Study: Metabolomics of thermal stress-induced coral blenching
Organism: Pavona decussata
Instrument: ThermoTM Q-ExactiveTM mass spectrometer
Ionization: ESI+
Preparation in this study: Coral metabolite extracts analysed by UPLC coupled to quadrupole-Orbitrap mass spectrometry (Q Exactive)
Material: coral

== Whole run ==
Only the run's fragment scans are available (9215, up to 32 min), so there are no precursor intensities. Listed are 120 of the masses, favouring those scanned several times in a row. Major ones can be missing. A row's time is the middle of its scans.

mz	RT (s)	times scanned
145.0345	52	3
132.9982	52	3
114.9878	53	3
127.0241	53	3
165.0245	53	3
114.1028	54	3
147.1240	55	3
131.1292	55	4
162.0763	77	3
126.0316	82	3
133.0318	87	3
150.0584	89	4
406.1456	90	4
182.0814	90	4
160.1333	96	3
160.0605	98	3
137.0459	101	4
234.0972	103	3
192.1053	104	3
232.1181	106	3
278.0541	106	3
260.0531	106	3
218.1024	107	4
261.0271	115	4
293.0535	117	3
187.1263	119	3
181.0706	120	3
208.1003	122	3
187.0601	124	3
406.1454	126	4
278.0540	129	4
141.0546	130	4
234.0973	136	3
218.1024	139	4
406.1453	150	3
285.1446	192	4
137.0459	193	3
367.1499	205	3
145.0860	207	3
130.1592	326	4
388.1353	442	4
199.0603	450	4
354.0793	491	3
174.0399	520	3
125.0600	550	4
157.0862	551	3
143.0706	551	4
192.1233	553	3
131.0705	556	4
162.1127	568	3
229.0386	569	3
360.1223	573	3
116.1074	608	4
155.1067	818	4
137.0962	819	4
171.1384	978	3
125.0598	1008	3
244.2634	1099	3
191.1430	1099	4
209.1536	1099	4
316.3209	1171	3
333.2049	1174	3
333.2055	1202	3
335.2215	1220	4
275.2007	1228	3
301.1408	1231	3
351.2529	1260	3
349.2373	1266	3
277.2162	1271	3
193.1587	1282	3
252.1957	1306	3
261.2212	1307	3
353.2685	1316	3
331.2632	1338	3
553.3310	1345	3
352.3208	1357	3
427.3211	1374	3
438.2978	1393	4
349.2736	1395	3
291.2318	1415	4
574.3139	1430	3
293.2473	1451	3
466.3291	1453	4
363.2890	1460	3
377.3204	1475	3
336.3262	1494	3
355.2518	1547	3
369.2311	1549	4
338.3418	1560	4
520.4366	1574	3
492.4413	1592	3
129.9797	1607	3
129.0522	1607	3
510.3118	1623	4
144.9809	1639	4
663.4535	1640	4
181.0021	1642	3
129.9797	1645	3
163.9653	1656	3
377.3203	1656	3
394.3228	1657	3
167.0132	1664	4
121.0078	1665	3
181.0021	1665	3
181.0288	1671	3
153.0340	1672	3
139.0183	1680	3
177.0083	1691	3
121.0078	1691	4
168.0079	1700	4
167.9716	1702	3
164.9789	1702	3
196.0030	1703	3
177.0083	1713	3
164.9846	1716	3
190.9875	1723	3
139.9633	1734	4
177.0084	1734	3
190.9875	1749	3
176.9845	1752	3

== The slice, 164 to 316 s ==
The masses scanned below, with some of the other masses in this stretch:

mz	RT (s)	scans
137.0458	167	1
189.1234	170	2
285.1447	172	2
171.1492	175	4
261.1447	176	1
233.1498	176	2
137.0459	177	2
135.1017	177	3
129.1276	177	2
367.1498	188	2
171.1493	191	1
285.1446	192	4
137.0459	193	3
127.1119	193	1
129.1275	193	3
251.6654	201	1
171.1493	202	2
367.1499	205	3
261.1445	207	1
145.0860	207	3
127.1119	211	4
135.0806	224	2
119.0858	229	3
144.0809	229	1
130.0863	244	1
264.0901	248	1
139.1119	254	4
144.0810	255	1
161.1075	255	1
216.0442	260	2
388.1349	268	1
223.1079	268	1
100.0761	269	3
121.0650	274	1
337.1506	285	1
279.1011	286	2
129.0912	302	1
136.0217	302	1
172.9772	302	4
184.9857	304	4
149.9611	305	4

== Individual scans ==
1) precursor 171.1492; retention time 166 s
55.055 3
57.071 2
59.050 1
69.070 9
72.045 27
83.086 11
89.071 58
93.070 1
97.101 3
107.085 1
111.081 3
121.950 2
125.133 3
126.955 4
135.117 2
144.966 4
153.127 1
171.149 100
Peaks explained: 89.071 C3H9N2O+, 83.086 C6H11+, 72.045 C3H6NO+, 69.070 C5H9+. Likely formula C9H18N2O ([M+H]+, ion C9H19N2O+).
Candidates for C9H18N2O [M+H]+, with the chance of each: 3-Cyclohexyl-1,1-dimethylurea, CN(C)C(=O)NC1CCCCC1, p=0.49; other, p=0.51

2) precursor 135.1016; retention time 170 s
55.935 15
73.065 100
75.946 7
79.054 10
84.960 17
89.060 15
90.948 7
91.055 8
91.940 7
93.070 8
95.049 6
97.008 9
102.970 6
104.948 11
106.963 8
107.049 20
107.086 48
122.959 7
Assigned product ions: 89.060 C4H9O2+, 73.065 C4H9O+. Likely formula C6H14O3 ([M+H]+, ion C6H15O3+). Class: Organooxygen compounds.
Candidates for C6H14O3 [M+H]+, with the chance of each: 2-(2-Ethoxyethoxy)ethanol, CCOCCOCCO, p=0.51; other, p=0.49

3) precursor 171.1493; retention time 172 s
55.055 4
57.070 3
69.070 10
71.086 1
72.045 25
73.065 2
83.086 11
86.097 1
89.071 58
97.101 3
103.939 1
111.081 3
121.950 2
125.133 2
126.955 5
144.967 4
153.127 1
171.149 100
Fragments: 89.071 C3H9N2O+, 72.045 C3H6NO+. Likely formula C9H18N2O ([M+H]+, ion C9H19N2O+).
Candidates for C9H18N2O [M+H]+, with the chance of each: 3-Cyclohexyl-1,1-dimethylurea, CN(C)C(=O)NC1CCCCC1, p=0.49; other, p=0.51

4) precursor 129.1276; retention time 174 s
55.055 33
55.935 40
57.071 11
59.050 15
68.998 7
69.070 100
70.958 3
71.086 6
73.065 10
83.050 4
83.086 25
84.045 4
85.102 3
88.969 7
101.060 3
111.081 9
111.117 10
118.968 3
Fragment formulas: 111.117 C8H15+, 83.086 C6H11+, 69.070 C5H9+, 59.050 C3H7O+, 57.071 C4H9+, 55.055 C4H7+. Likely formula C8H16O ([M+H]+, ion C8H17O+).
Candidates for C8H16O [M+H]+, with the chance of each: 1-Octen-3-ol, C=CC(O)CCCCC, p=0.09; 2,5-dimethylhexanal, CC(C)CCC(C)C=O, p=0.04; 2-methylheptanal, CCCCCC(C)C=O, p=0.03; other, p=0.84

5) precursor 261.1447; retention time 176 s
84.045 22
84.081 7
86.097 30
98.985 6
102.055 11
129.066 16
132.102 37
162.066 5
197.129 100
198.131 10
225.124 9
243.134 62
Fragment formulas: 243.134 C11H19N2O4+, 197.129 C10H17N2O2+, 132.102 C6H14NO2+, 129.066 C5H9N2O2+, 86.097 C5H12N+, 84.045 C4H6NO+. Likely formula C11H20N2O5 ([M+H]+, ion C11H21N2O5+). Class: Carboxylic acids and derivatives.
Candidates for C11H20N2O5 [M+H]+, with the chance of each: Glu-Leu, CC(C)CC(NC(=O)C(N)CCC(=O)O)C(=O)O, p=0.34; glutamylisoleucine, CCC(C)C(NC(=O)C(N)CCC(=O)O)C(=O)O, p=0.05; other, p=0.61

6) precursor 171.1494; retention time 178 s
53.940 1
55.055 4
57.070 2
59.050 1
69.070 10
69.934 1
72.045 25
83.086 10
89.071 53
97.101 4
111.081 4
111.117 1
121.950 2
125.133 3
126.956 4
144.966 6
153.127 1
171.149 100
Fragments: 89.071 C3H9N2O+, 72.045 C3H6NO+. Likely formula C9H18N2O ([M+H]+, ion C9H19N2O+).
Candidates for C9H18N2O [M+H]+, with the chance of each: 3-Cyclohexyl-1,1-dimethylurea, CN(C)C(=O)NC1CCCCC1, p=0.49; other, p=0.51

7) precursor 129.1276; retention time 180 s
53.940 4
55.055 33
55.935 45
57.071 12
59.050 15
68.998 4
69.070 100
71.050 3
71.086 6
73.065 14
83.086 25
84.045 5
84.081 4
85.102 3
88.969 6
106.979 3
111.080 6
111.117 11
Peaks explained: 83.086 C6H11+, 69.070 C5H9+, 59.050 C3H7O+, 55.055 C4H7+. Likely formula C8H16O ([M+H]+, ion C8H17O+).
Candidates for C8H16O [M+H]+, with the chance of each: 1-Octen-3-ol, C=CC(O)CCCCC, p=0.09; 2,5-dimethylhexanal, CC(C)CCC(C)C=O, p=0.04; 2-methylheptanal, CCCCCC(C)C=O, p=0.03; other, p=0.84

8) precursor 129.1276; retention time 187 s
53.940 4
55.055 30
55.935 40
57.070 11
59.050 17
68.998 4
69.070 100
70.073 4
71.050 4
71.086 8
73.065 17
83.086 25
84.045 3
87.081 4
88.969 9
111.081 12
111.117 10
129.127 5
Assigned product ions: 83.086 C6H11+, 69.070 C5H9+, 59.050 C3H7O+, 55.055 C4H7+. Likely formula C8H16O ([M+H]+, ion C8H17O+).
Candidates for C8H16O [M+H]+, with the chance of each: 1-Octen-3-ol, C=CC(O)CCCCC, p=0.09; 2,5-dimethylhexanal, CC(C)CCC(C)C=O, p=0.04; 2-methylheptanal, CCCCCC(C)C=O, p=0.03; other, p=0.84

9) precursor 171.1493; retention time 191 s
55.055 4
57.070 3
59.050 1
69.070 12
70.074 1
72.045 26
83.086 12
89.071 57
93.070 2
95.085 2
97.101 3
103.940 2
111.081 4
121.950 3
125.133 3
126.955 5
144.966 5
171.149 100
Fragment formulas: 89.071 C3H9N2O+, 83.086 C6H11+, 72.045 C3H6NO+, 69.070 C5H9+. Likely formula C9H18N2O ([M+H]+, ion C9H19N2O+).
Candidates for C9H18N2O [M+H]+, with the chance of each: 3-Cyclohexyl-1,1-dimethylurea, CN(C)C(=O)NC1CCCCC1, p=0.49; other, p=0.51

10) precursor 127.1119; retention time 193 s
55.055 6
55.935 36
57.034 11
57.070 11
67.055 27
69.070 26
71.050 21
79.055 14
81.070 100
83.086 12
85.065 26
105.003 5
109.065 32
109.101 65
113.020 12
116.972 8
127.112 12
Peaks explained: 109.101 C8H13+, 81.070 C6H9+, 67.055 C5H7+. Likely formula C8H14O ([M+H]+, ion C8H15O+).

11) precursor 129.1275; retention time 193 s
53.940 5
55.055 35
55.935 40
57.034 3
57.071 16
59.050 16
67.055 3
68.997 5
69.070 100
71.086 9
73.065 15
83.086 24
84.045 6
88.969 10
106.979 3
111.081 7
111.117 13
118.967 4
Fragments: 83.086 C6H11+, 69.070 C5H9+, 59.050 C3H7O+, 55.055 C4H7+. Likely formula C8H16O ([M+H]+, ion C8H17O+).
Candidates for C8H16O [M+H]+, with the chance of each: 1-Octen-3-ol, C=CC(O)CCCCC, p=0.09; 2,5-dimethylhexanal, CC(C)CCC(C)C=O, p=0.04; 2-methylheptanal, CCCCCC(C)C=O, p=0.03; other, p=0.84

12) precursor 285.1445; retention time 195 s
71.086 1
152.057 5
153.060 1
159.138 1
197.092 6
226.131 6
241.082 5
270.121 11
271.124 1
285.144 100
Palythene, CC=CNC1=C(OC)C(=NCC(=O)O)CC(O)(CO)C1; C13H20N2O5, [M+H]+. No standard was run. Class: Carboxylic acids and derivatives.
Candidates for C13H20N2O5 [M+H]+, with the chance of each: Palythene, CC=CNC1=C(OC)C(=NCC(=O)O)CC(O)(CO)C1, p=0.94; other, p=0.06

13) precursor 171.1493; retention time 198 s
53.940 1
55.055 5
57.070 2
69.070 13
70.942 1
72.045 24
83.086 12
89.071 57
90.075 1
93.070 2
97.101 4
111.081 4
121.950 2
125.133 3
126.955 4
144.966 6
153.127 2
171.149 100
Likely formula C9H18N2O ([M+H]+, ion C9H19N2O+).
Candidates for C9H18N2O [M+H]+, with the chance of each: 3-Cyclohexyl-1,1-dimethylurea, CN(C)C(=O)NC1CCCCC1, p=0.49; other, p=0.51

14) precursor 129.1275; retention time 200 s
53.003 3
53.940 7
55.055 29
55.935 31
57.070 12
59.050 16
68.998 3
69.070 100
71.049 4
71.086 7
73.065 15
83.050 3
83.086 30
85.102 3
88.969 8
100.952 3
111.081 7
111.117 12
Assigned product ions: 83.086 C6H11+, 69.070 C5H9+, 55.055 C4H7+. Likely formula C8H16O ([M+H]+, ion C8H17O+).
Candidates for C8H16O [M+H]+, with the chance of each: 1-Octen-3-ol, C=CC(O)CCCCC, p=0.09; 2,5-dimethylhexanal, CC(C)CCC(C)C=O, p=0.04; 2-methylheptanal, CCCCCC(C)C=O, p=0.03; other, p=0.84

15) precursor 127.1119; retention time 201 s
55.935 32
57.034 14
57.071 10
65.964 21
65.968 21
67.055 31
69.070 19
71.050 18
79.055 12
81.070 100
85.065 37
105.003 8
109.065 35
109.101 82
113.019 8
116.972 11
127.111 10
Assigned product ions: 109.101 C8H13+, 81.070 C6H9+. Likely formula C8H14O ([M+H]+, ion C8H15O+).

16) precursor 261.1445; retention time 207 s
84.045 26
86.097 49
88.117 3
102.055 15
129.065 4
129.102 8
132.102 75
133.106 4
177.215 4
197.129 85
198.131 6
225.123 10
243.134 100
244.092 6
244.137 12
Assigned product ions: 243.134 C11H19N2O4+, 197.129 C10H17N2O2+, 132.102 C6H14NO2+, 86.097 C5H12N+. Likely formula C11H20N2O5 ([M+H]+, ion C11H21N2O5+). Class: Carboxylic acids and derivatives.
Candidates for C11H20N2O5 [M+H]+, with the chance of each: Glu-Leu, CC(C)CC(NC(=O)C(N)CCC(=O)O)C(=O)O, p=0.34; glutamylisoleucine, CCC(C)C(NC(=O)C(N)CCC(=O)O)C(=O)O, p=0.05; other, p=0.61

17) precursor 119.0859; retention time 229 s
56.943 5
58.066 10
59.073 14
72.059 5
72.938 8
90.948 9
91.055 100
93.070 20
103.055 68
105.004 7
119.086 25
Assigned product ions: 103.055 C8H7+, 93.070 C7H9+, 91.055 C7H7+. Composition C9H11+; not identified further.

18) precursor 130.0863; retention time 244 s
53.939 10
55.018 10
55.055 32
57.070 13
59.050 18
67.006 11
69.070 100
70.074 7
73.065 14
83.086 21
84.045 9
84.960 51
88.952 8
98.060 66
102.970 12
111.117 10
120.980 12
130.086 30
Fragments: 98.060 C5H8NO+, 69.070 C5H9+, 59.050 C3H7O+, 55.055 C4H7+. Composition C6H12NO2+; not identified further.

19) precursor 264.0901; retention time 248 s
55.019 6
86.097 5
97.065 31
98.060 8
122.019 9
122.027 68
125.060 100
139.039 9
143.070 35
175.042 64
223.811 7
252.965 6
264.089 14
Peaks explained: 175.042 C7H11O3S+, 143.070 C7H11O3+, 125.060 C7H9O2+, 122.027 C3H8NO2S+. Likely formula C10H17NO5S ([M+H]+, ion C10H18NO5S+). Class: Carboxylic acids and derivatives.

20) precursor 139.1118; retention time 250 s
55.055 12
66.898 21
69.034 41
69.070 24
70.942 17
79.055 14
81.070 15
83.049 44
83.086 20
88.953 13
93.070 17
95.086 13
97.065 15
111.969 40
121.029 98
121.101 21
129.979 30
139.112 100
Mass differences fit H2O to 121.101, C3H6 to 97.065, C2H6O to 93.070, C4H8 to 83.049. Fragments: 121.101 C9H13+, 83.049 C5H7O+, 69.070 C5H9+, 69.034 C4H5O+. Composition C9H15O+; not identified further.

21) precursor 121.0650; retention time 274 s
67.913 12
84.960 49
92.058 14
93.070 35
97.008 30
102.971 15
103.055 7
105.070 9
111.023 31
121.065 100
Mass differences fit H2O to 103.055, CO to 93.070. Assigned product ions: 103.055 C8H7+, 93.070 C7H9+. Composition C8H9O+; not identified further. Much of the strong signal is not assigned to this ion.

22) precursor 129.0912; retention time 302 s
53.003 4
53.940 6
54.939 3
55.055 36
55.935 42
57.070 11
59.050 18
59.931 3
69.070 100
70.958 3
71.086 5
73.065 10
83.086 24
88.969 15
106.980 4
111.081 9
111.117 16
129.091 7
Assigned ions: 69.070 C5H9+, 55.055 C4H7+. Likely formula C7H12O2 ([M+H]+, ion C7H13O2+).

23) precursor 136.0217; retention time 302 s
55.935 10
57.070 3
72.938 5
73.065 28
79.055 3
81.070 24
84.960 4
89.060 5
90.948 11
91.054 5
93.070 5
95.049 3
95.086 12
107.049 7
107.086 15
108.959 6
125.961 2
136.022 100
No formula scored well. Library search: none.

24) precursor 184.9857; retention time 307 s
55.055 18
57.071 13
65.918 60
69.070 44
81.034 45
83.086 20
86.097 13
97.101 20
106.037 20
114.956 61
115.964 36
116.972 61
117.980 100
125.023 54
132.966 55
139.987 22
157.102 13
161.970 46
Likely inorganic or metal-containing ion. A better scan would help confirm this.

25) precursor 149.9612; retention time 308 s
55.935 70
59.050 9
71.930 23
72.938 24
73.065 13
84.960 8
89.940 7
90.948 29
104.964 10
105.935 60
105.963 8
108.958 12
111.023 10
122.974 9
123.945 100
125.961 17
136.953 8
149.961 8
Likely inorganic or metal-containing ion.

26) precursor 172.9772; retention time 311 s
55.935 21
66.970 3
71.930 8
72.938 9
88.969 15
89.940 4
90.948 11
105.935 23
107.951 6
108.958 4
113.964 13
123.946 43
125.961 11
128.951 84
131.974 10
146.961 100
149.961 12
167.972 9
Likely inorganic or metal-containing ion.

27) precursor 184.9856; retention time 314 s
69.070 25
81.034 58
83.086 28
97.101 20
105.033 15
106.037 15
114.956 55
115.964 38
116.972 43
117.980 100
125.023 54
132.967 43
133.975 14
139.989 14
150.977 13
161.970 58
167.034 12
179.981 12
No formula scored well. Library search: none.

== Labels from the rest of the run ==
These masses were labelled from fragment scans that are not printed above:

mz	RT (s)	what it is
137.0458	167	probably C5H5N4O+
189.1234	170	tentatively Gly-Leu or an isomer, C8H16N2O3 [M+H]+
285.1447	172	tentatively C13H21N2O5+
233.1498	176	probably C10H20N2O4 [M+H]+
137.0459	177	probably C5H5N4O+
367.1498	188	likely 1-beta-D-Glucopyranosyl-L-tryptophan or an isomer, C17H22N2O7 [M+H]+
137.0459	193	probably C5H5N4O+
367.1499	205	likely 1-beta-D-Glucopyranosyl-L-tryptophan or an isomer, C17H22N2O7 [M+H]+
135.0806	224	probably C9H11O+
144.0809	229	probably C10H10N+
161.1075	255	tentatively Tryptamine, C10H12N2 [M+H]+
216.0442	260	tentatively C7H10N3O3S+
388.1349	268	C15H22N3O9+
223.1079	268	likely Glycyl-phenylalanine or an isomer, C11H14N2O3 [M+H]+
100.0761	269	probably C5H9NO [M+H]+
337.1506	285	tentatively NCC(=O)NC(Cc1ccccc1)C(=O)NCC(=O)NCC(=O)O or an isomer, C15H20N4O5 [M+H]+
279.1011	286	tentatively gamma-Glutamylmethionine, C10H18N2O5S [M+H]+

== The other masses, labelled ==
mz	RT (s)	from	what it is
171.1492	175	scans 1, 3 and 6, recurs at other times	probably C9H18N2O [M+H]+ (perhaps background, or a peak's tail)
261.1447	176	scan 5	probably C11H20N2O5 [M+H]+
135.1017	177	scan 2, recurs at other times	probably C6H14O3 [M+H]+ (perhaps background, or a peak's tail)
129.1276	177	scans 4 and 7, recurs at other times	probably C8H16O [M+H]+ (perhaps background, or a peak's tail)
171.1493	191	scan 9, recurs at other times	probably C9H18N2O [M+H]+ (perhaps background, or a peak's tail)
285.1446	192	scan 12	Palythene, C13H20N2O5 [M+H]+
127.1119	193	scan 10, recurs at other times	probably C8H14O [M+H]+ (perhaps background, or a peak's tail)
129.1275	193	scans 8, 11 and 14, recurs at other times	probably C8H16O [M+H]+ (perhaps background, or a peak's tail)
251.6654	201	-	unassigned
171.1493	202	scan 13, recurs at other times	probably C9H18N2O [M+H]+ (perhaps background, or a peak's tail)
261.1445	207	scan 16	probably C11H20N2O5 [M+H]+
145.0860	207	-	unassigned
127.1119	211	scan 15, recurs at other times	probably C8H14O [M+H]+ (perhaps background, or a peak's tail)
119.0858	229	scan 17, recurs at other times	C9H11+ (perhaps background, or a peak's tail)
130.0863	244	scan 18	C6H12NO2+
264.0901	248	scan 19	probably C10H17NO5S [M+H]+
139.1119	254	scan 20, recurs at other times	C9H15O+ (perhaps background, or a peak's tail)
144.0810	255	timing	probably [M+H-NH3]+ of the molecule that gives 161.1075 (tentatively Tryptamine)
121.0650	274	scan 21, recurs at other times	probably C8H9O+ (the spectrum may be mixed) (perhaps background, or a peak's tail)
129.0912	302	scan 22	probably C7H12O2 [M+H]+
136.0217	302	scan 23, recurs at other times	unassigned (perhaps background, or a peak's tail)
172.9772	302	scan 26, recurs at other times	probably an inorganic or metal-containing ion (perhaps background, or a peak's tail)
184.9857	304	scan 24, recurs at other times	probably an inorganic or metal-containing ion (perhaps background, or a peak's tail)
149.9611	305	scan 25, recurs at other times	probably an inorganic or metal-containing ion (perhaps background, or a peak's tail)

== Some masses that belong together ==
- At 255 s, 2 masses probably come from one molecule, tentatively Tryptamine (C10H12N2): 161.1075 [M+H]+ and 144.0810 [M+H-NH3]+.